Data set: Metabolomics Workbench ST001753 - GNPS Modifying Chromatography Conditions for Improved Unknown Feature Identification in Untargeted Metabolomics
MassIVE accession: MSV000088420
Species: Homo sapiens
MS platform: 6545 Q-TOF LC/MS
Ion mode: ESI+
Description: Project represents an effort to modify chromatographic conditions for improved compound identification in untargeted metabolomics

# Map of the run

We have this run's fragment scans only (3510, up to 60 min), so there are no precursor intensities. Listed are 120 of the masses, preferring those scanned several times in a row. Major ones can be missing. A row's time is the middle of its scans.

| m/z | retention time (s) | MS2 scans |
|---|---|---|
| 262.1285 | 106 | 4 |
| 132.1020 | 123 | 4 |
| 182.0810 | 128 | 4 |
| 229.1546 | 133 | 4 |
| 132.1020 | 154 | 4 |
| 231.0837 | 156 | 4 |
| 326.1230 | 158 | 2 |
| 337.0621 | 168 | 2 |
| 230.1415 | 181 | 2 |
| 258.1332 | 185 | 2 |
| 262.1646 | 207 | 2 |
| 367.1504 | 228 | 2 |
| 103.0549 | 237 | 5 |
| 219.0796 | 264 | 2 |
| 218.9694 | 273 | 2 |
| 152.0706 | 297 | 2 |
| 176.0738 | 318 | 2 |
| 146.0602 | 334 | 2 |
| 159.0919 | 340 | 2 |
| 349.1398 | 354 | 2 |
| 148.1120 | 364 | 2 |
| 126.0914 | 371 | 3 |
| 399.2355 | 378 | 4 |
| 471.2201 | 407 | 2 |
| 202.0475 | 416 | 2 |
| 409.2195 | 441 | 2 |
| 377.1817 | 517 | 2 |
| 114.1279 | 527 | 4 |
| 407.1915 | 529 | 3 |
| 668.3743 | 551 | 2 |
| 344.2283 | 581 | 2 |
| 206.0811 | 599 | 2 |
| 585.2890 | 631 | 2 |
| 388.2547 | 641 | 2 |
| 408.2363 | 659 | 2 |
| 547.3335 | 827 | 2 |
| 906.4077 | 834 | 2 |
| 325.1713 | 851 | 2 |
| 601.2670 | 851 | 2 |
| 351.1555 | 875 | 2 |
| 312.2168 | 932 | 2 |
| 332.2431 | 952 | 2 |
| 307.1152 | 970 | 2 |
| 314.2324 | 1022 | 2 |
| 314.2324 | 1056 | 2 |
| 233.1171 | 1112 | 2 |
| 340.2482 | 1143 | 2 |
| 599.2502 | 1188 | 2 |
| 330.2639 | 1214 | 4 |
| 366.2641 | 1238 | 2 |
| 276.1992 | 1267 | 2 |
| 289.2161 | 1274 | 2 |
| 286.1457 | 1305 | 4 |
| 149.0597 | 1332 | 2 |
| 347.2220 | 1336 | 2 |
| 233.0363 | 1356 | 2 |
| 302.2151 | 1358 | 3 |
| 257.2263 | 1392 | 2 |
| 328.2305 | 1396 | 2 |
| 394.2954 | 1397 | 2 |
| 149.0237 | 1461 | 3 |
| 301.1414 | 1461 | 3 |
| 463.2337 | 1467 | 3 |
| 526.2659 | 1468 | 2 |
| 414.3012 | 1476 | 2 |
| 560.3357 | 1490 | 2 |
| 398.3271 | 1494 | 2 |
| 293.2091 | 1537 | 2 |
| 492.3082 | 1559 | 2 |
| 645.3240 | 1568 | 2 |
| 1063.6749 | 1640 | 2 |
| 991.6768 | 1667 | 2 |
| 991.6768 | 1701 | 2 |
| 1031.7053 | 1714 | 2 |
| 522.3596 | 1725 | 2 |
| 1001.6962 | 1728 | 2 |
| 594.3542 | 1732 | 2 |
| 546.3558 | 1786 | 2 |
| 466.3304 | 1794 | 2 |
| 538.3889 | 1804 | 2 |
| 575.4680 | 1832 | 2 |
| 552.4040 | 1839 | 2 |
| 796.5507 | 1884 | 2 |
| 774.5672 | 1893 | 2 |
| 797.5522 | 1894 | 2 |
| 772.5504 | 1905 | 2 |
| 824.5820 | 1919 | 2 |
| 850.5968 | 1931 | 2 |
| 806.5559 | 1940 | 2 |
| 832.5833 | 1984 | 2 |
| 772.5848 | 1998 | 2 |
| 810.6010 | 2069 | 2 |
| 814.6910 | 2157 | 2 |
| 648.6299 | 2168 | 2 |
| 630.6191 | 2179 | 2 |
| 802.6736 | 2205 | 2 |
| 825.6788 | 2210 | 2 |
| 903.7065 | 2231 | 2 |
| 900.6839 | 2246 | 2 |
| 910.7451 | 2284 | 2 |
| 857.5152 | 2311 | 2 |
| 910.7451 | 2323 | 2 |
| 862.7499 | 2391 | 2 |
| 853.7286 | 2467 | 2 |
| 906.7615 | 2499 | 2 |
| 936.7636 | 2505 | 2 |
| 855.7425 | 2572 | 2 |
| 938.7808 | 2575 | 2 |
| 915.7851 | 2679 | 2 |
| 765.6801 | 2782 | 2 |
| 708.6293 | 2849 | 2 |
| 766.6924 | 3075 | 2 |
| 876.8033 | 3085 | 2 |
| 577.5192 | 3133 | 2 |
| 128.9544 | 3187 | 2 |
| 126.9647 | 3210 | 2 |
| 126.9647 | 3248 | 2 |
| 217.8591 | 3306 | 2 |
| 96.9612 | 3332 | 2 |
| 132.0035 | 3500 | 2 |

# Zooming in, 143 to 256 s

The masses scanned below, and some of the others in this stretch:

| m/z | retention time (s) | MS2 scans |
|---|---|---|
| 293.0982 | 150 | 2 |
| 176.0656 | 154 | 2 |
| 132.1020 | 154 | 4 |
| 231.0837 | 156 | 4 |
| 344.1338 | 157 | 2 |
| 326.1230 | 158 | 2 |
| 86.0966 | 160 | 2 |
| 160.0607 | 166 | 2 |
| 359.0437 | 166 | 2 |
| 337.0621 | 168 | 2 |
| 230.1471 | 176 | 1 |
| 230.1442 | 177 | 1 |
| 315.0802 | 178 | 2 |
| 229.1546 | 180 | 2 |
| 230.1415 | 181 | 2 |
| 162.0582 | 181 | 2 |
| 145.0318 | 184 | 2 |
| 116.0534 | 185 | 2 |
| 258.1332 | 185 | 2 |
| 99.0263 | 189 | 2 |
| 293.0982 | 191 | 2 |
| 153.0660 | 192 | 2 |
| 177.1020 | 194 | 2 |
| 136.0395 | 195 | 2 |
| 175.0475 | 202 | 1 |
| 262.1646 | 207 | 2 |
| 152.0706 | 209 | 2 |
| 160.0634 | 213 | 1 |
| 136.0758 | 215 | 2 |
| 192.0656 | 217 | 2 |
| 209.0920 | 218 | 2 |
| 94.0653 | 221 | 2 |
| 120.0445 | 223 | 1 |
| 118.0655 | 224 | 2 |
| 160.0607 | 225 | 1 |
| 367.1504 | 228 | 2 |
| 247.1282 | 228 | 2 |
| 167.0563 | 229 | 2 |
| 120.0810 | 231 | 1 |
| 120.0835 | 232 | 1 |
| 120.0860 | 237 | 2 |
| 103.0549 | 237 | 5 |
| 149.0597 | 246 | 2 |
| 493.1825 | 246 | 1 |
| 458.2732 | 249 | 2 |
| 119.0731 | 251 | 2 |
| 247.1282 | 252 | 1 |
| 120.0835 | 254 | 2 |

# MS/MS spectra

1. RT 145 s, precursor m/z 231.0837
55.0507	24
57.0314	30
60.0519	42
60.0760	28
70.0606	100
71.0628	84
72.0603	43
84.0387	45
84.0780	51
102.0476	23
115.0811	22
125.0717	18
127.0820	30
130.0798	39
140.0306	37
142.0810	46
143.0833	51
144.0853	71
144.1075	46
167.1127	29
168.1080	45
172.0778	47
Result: Neutral losses: C6H8O6 to 55.0507.

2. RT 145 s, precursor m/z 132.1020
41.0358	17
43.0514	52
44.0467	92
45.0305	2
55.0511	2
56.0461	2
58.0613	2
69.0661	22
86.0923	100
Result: Ion formula C6H14NO2+; adduct and structure open. Much of the strong signal is not assigned to this ion.

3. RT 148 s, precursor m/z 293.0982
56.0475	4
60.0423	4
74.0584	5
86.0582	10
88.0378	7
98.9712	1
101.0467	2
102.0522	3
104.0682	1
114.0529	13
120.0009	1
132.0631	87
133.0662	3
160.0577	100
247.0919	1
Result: Best ion formula, uncertain: C10H17N2O8+. The call may need more than this one scan.

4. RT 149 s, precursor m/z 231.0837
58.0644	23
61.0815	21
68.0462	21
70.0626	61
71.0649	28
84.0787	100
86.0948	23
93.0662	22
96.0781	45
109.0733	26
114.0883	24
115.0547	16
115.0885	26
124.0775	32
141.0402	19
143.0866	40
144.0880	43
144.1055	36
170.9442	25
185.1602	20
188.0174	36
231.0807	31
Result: Low-mass fragments fit 115.0547 C9H7+, 58.0644 C3H8N+.

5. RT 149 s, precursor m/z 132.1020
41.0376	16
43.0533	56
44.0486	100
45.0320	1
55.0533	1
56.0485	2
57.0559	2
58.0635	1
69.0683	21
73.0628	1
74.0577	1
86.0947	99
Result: [M+H]+ of C6H13NO2; a weak lead is Isoleucine, CCC(C)C(N)C(=O)O or something close to it. Likely class: Carboxylic acids and derivatives.
Peaks:
- 41.0376 C3H5+
- 43.0533 C3H7+
- 44.0486 C2H6N+

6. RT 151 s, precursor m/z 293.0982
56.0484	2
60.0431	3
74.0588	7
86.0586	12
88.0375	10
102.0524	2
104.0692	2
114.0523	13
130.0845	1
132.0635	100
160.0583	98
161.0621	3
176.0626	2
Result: Best ion formula, uncertain: C10H17N2O8+. The call may need more than this one scan.

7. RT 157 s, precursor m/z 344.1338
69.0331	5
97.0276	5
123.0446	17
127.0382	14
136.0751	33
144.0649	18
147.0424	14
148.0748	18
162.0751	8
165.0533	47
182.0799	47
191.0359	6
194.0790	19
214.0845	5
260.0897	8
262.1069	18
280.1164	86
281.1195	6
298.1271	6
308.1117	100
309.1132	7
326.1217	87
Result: Ion C15H22NO8+, likely [M+H]+ of C15H21NO8; structure open. Likely class: Carboxylic acids and derivatives.
Peaks:
- 69.0331 C4H5O+
- 97.0276 C5H5O2+
- 123.0446 C7H7O2+
- 127.0382 C6H7O3+
- 136.0751 C8H10NO+
- 144.0649 C6H10NO3+
- 148.0748 C9H10NO+
- 162.0751 C6H12NO4+
- 165.0533 C9H9O3+
- 182.0799 C9H12NO3+
- 214.0845 C13H12NO2+
- 260.0897 C14H14NO4+
- 262.1069 C14H16NO4+
- 280.1164 C14H18NO5+
- 298.1271 C14H20NO6+
- 308.1117 C15H18NO6+
- 326.1217 C15H20NO7+
Structure candidates for C15H21NO8 [M+H]+, most likely first:
- 18% N-(1-deoxy-fructopyranos-1-yl)-tyrosine betaine, O=C(O)C(Cc1ccc(O)cc1)NCC1(O)OCC(O)C(O)C1O
- 17% N-Fructosyl tyrosine, O=C(O)C(Cc1ccc(O)cc1)NCC1(O)OC(CO)C(O)C1O
- 3% O=C(O)C(Cc1ccc(O)cc1)NCC(=O)C(O)C(O)C(O)CO
- 62% none of these

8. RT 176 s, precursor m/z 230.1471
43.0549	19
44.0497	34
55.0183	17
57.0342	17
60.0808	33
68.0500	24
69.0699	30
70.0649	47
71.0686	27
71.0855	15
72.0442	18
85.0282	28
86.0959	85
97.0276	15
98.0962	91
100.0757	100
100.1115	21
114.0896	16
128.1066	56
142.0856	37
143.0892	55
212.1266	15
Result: Low-mass fragments fit 100.1115 C6H14N+, 86.0959 C5H12N+, 71.0855 C5H11+, 60.0808 C3H10N+, 44.0497 C2H6N+, 43.0549 C3H7+. Often a marker: 86.0959 (leucine or isoleucine immonium); isomers are possible.

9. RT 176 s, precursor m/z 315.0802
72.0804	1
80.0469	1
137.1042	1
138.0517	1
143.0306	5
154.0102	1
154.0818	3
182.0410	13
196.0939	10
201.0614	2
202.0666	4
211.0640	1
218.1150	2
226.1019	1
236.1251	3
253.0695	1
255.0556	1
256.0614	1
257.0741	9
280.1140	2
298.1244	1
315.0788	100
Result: [M+Na]+ of C10H16N2O8; best candidate, uncertain: EDTA, O=C(O)CN(CCN(CC(=O)O)CC(=O)O)CC(=O)O. Likely class: Carboxylic acids and derivatives.
Peaks:
- 72.0804 C4H10N+
- 80.0469 C3H7NNa+
- 137.1042 C6H14N2Na+
- 138.0517 C5H9NNaO2+
- 154.0102 C4H5NNaO4+
- 182.0410 C6H9NNaO4+
- 196.0939 C8H15NNaO3+
- 201.0614 C5H13O8+
- 257.0741 C8H14N2NaO6+
- 315.0788 C10H16N2NaO8+ precursor
Structure candidates for C10H16N2O8 [M+Na]+, most likely first:
- 65% EDTA, O=C(O)CN(CCN(CC(=O)O)CC(=O)O)CC(=O)O
- 4% C=C(OO)N(CCN(CC(=O)O)CC(=O)O)C(=C)OO
- 4% C=COON(CCN(CC(=O)O)CC(=O)O)OOC=C
- 4% CC(=O)ON(CCN(CC(=O)O)CC(=O)O)CC(=O)O
- 23% none of these

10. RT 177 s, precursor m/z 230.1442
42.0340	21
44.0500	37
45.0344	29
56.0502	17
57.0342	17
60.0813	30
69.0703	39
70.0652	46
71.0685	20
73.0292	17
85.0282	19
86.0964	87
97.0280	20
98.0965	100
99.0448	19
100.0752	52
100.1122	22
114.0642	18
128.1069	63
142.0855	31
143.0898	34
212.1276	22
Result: Low-mass fragments fit 69.0703 C5H9+, 60.0813 C3H10N+, 56.0502 C3H6N+, 44.0500 C2H6N+.

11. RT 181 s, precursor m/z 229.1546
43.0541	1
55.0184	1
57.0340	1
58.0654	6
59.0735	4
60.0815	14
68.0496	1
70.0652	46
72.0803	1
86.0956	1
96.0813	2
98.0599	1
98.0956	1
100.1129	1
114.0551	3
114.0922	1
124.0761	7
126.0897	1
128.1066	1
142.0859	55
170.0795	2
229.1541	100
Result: [M]+ of C11H21N2O3; a weak lead is Tmap, CC(C(=O)N1CCCC1C(=O)[O-])[N+](C)(C)C or something close to it. Likely class: Carboxylic acids and derivatives.
Peaks:
- 58.0654 C3H8N+
- 60.0815 C3H10N+
- 70.0652 C4H8N+
- 96.0813 C6H10N+
- 114.0551 C5H8NO2+
- 124.0761 C7H10NO+
- 142.0859 C7H12NO2+
- 229.1541 C11H21N2O3+ precursor
Structure candidates for C11H20N2O3 [M]+, most likely first:
- 41% Tmap, CC(C(=O)N1CCCC1C(=O)[O-])[N+](C)(C)C
- 59% none of these

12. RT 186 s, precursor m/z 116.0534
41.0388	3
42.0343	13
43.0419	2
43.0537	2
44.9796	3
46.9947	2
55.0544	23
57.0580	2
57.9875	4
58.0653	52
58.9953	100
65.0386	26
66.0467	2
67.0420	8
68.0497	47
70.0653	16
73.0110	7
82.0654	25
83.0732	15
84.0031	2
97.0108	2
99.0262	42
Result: Ion C5H10NS+, likely [M+H]+ of C5H9NS; structure open.
Peaks:
- 42.0343 C2H4N+
- 55.0544 C4H7+
- 58.0653 C3H8N+
- 58.9953 C2H3S+
- 65.0386 C5H5+
- 68.0497 C4H6N+
- 70.0653 C4H8N+
- 73.0110 C3H5S+
- 82.0654 C5H8N+
- 99.0262 C5H7S+

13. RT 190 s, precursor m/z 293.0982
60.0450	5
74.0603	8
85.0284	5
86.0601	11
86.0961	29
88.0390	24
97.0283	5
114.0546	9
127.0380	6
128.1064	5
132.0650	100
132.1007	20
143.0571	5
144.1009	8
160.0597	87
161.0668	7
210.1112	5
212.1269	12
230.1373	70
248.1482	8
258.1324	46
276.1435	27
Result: Likely EDTA, O=C(O)CN(CCN(CC(=O)O)CC(=O)O)CC(=O)O (C10H16N2O8, [M+H]+). Likely class: Carboxylic acids and derivatives.
Peaks:
- 60.0450 C2H6NO+
- 74.0603 C3H8NO+
- 85.0284 C4H5O2+
- 86.0601 C4H8NO+
- 86.0961 C5H12N+
- 88.0390 C3H6NO2+
- 97.0283 C5H5O2+
- 114.0546 C5H8NO2+
- 127.0380 C6H7O3+
- 128.1064 C7H14NO+
- 132.0650 C5H10NO3+
- 132.1007 C6H14NO2+
- 144.1009 C7H14NO2+
- 160.0597 C6H10NO4+ from *CCN(CC(=O)O)CC(=O)O
Structure candidates for C10H16N2O8 [M+H]+, most likely first:
- 84% EDTA, O=C(O)CN(CCN(CC(=O)O)CC(=O)O)CC(=O)O
- 16% none of these

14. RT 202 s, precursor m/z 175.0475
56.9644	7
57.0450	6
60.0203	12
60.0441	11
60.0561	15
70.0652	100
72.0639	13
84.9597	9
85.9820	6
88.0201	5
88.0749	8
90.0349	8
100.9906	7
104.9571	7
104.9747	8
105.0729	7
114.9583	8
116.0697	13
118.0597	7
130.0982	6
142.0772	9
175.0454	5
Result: Low-mass fragments fit 60.0441 C2H6NO+, 57.0450 C2H5N2+.

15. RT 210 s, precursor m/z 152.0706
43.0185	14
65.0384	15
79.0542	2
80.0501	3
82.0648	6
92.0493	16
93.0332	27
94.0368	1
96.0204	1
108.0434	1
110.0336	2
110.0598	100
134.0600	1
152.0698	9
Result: Likely Acetaminophen, CC(=O)Nc1ccc(O)cc1 or a close isomer (C8H9NO2, [M+H]+).
Peaks:
- 43.0185 C2H3O+
- 65.0384 C5H5+
- 82.0648 C5H8N+
- 92.0493 C6H6N+
- 93.0332 C6H5O+
- 110.0598 C6H8NO+
- 152.0698 C8H10NO2+ precursor
Structure candidates for C8H9NO2 [M+H]+, most likely first:
- 46% Acetaminophen, CC(=O)Nc1ccc(O)cc1
- 54% none of these

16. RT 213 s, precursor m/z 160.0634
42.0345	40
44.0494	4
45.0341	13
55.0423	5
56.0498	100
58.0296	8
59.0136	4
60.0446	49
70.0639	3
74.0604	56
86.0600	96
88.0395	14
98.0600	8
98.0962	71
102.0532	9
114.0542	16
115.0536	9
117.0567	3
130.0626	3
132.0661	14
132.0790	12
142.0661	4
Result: Low-mass fragments fit 115.0536 C9H7+, 56.0498 C3H6N+, 42.0345 C2H4N+.

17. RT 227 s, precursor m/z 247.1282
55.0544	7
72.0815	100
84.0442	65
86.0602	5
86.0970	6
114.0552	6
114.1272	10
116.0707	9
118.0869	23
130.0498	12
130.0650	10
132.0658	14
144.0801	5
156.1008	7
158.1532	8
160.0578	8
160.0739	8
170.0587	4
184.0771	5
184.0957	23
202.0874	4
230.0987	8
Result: [M+H]+ of C10H18N2O5; a weak lead is gamma-glutamylvaline, CC(C)C(NC(=O)CCC(N)C(=O)O)C(=O)O or something close to it. Likely class: Carboxylic acids and derivatives.
Peaks:
- 55.0544 C4H7+
- 72.0815 C4H10N+
- 84.0442 C4H6NO+
- 86.0602 C4H8NO+
- 86.0970 C5H12N+
- 114.0552 C5H8NO2+
- 114.1272 C7H16N+
- 116.0707 C5H10NO2+
- 118.0869 C5H12NO2+
- 130.0498 C5H8NO3+
- 130.0650 C9H8N+
- 132.0658 C5H10NO3+
- 156.1008 C8H14NO2+
- 184.0957 C9H14NO3+
Structure candidates for C10H18N2O5 [M+H]+, most likely first:
- 47% gamma-glutamylvaline, CC(C)C(NC(=O)CCC(N)C(=O)O)C(=O)O
- 4% 2-amino-5-[[(1S)-1-carboxybutyl]amino]-5-oxopentanoic acid, CCCC(NC(=O)CCC(N)C(=O)O)C(=O)O
- 49% none of these

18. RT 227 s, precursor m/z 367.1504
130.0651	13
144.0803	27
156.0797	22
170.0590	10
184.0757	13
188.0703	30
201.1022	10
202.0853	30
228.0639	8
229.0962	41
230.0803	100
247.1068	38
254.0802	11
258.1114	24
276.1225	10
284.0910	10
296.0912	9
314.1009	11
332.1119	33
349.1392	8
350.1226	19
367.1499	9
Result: Likely 1-beta-D-Glucopyranosyl-L-tryptophan, NC(Cc1cn(C2OC(CO)C(O)C(O)C2O)c2ccccc12)C(=O)O or a close isomer (C17H22N2O7, [M+H]+).
Peaks:
- 130.0651 C9H8N+
- 144.0803 C10H10N+
- 156.0797 C11H10N+
- 170.0590 C11H8NO+
- 184.0757 C12H10NO+
- 188.0703 C11H10NO2+
- 201.1022 C12H13N2O+
- 202.0853 C12H12NO2+
- 229.0962 C13H13N2O2+
- 230.0803 C13H12NO3+
- 247.1068 C13H15N2O3+
- 254.0802 C15H12NO3+
- 258.1114 C15H16NO3+
- 276.1225 C15H18NO4+
- 284.0910 C16H14NO4+
- 296.0912 C17H14NO4+
- 314.1009 C17H16NO5+
- 332.1119 C17H18NO6+
- 349.1392 C17H21N2O6+
- 350.1226 C17H20NO7+
- 367.1499 C17H23N2O7+ precursor

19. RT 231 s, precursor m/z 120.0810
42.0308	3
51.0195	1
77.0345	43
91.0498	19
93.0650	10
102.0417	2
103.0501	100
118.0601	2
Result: Best ion formula, uncertain: C8H10N+. The call may need more than this one scan. Much of the strong signal is not assigned to this ion.

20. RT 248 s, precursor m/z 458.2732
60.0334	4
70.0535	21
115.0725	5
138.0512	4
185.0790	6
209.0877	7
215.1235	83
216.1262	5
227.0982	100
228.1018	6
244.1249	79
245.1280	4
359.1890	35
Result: Ion C19H36N7O6+, likely [M+H]+ of C19H35N7O6; structure open. Likely class: Polypeptides. A better scan would help confirm this.
Peaks:
- 209.0877 C5H13N4O5+
- 215.1235 C7H15N6O2+
- 227.0982 C5H15N4O6+
- 244.1249 C5H18N5O6+
- 359.1890 C13H25N7O5+•
Structure candidates for C19H35N7O6 [M+H]+, most likely first:
- 18% CC(C)C(NC(=O)C1CCCN1C(=O)C(CCCNC(=N)N)NC(=O)C(N)CO)C(=O)O (in silico)
- 82% none of these

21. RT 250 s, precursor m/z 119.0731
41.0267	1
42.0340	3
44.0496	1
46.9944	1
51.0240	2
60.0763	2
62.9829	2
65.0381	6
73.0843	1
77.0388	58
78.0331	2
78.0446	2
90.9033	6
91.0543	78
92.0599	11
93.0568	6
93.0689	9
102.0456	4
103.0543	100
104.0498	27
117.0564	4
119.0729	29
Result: Low-mass fragments fit 104.0498 C7H6N+, 103.0543 C8H7+, 91.0543 C7H7+, 77.0388 C6H5+, 65.0381 C5H5+. Often a marker: 91.0543 (benzyl or tropylium); isomers are possible.

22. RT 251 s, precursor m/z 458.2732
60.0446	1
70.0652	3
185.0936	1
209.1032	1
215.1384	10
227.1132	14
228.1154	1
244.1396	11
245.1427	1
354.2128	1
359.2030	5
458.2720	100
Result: Ion C19H36N7O6+, likely [M+H]+ of C19H35N7O6; structure open. Likely class: Polypeptides.
Peaks:
- 60.0446 C2H6NO+
- 70.0652 C4H8N+
- 209.1032 C9H13N4O2+
- 215.1384 C10H19N2O3+
- 227.1132 C9H15N4O3+
- 244.1396 C9H18N5O3+
- 354.2128 C16H28N5O4+
- 359.2030 C14H27N6O5+
- 458.2720 C19H36N7O6+ precursor
Structure candidates for C19H35N7O6 [M+H]+, most likely first:
- 20% CC(C)C(NC(=O)C1CCCN1C(=O)C(CCCNC(=N)N)NC(=O)C(N)CO)C(=O)O (in silico)
- 80% none of these

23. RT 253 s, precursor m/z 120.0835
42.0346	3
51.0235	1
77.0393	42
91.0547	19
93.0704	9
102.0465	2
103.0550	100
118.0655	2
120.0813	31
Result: Ion formula C8H10N+; adduct and structure open.
Peaks:
- 77.0393 C6H5+
- 91.0547 C7H7+
- 93.0704 C7H9+
- 103.0550 C8H7+
- 120.0813 C8H10N+ precursor

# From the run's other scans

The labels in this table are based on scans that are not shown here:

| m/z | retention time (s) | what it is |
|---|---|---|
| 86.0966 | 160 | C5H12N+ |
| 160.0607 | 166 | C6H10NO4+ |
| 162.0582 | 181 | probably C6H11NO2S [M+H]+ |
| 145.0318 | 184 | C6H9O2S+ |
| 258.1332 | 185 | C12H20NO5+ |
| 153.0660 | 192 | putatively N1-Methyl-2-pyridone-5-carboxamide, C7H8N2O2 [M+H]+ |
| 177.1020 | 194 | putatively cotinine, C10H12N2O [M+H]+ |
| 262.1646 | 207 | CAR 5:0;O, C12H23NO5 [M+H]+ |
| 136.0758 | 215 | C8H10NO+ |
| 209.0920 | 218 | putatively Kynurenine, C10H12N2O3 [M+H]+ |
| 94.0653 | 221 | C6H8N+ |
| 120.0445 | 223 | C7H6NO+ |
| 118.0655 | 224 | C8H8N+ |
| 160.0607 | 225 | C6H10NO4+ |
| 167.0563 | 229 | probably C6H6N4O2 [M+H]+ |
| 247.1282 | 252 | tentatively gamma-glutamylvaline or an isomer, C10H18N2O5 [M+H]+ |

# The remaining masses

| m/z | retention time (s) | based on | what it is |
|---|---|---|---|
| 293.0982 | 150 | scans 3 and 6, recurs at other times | tentatively C10H17N2O8+ (perhaps background, or a peak's tail) |
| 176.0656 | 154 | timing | probably [M+2Na-H]+ of the molecule that gives 132.1020 (tentatively Isoleucine or an isomer) |
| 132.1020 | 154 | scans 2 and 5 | tentatively Isoleucine or an isomer, C6H13NO2 [M+H]+ |
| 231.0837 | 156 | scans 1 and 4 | no label |
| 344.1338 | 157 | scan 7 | probably C15H21NO8 [M+H]+ |
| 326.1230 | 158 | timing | probably [M+H-H2O]+ of the molecule that gives 344.1338 (C15H21NO8) |
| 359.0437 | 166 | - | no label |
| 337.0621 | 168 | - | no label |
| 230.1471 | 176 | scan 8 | no label |
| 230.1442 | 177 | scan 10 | no label |
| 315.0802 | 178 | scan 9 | tentatively EDTA, C10H16N2O8 [M+Na]+, usually a lab contaminant |
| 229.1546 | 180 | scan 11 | tentatively Tmap or an isomer, C11H21N2O3 [M]+ |
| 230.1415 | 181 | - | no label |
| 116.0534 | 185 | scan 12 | probably C5H9NS [M+H]+ |
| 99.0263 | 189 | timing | probably [M+H-NH3]+ of the molecule that gives 116.0534 (C5H9NS) |
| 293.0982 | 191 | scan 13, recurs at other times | likely EDTA, C10H16N2O8 [M+H]+, usually a lab contaminant (perhaps background, or a peak's tail) |
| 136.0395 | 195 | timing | probably [M+H-NH3]+ of the molecule that gives 153.0660 (putatively N1-Methyl-2-pyridone-5-carboxamide) |
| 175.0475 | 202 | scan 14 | no label |
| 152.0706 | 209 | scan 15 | likely Acetaminophen or an isomer, C8H9NO2 [M+H]+ |
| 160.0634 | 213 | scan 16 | no label |
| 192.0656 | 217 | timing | probably [M+H-NH3]+ of the molecule that gives 209.0920 (putatively Kynurenine) |
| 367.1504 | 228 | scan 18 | likely 1-beta-D-Glucopyranosyl-L-tryptophan or an isomer, C17H22N2O7 [M+H]+ |
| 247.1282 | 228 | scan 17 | tentatively gamma-glutamylvaline or an isomer, C10H18N2O5 [M+H]+ |
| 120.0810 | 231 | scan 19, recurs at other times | tentatively C8H10N+ (the spectrum may be mixed) (perhaps background, or a peak's tail) |
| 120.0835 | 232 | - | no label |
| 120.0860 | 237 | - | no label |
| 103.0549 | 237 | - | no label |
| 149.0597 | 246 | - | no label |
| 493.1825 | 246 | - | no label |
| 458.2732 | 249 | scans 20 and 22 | probably C19H35N7O6 [M+H]+ |
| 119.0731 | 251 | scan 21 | no label |
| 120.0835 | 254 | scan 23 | C8H10N+ |

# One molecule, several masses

- At 154 s, 2 masses probably come from one molecule, tentatively Isoleucine or an isomer (C6H13NO2): 132.1020 [M+H]+ and 176.0656 [M+2Na-H]+.
- At 157 s, 2 masses probably come from one molecule, C15H21NO8: 344.1338 [M+H]+ and 326.1230 [M+H-H2O]+.
- At 185 s, 2 masses probably come from one molecule, C5H9NS: 116.0534 [M+H]+ and 99.0263 [M+H-NH3]+.
- At 192 s, 2 masses probably come from one molecule, putatively N1-Methyl-2-pyridone-5-carboxamide (C7H8N2O2): 153.0660 [M+H]+ and 136.0395 [M+H-NH3]+.
- At 218 s, 2 masses probably come from one molecule, putatively Kynurenine (C10H12N2O3): 209.0920 [M+H]+ and 192.0656 [M+H-NH3]+.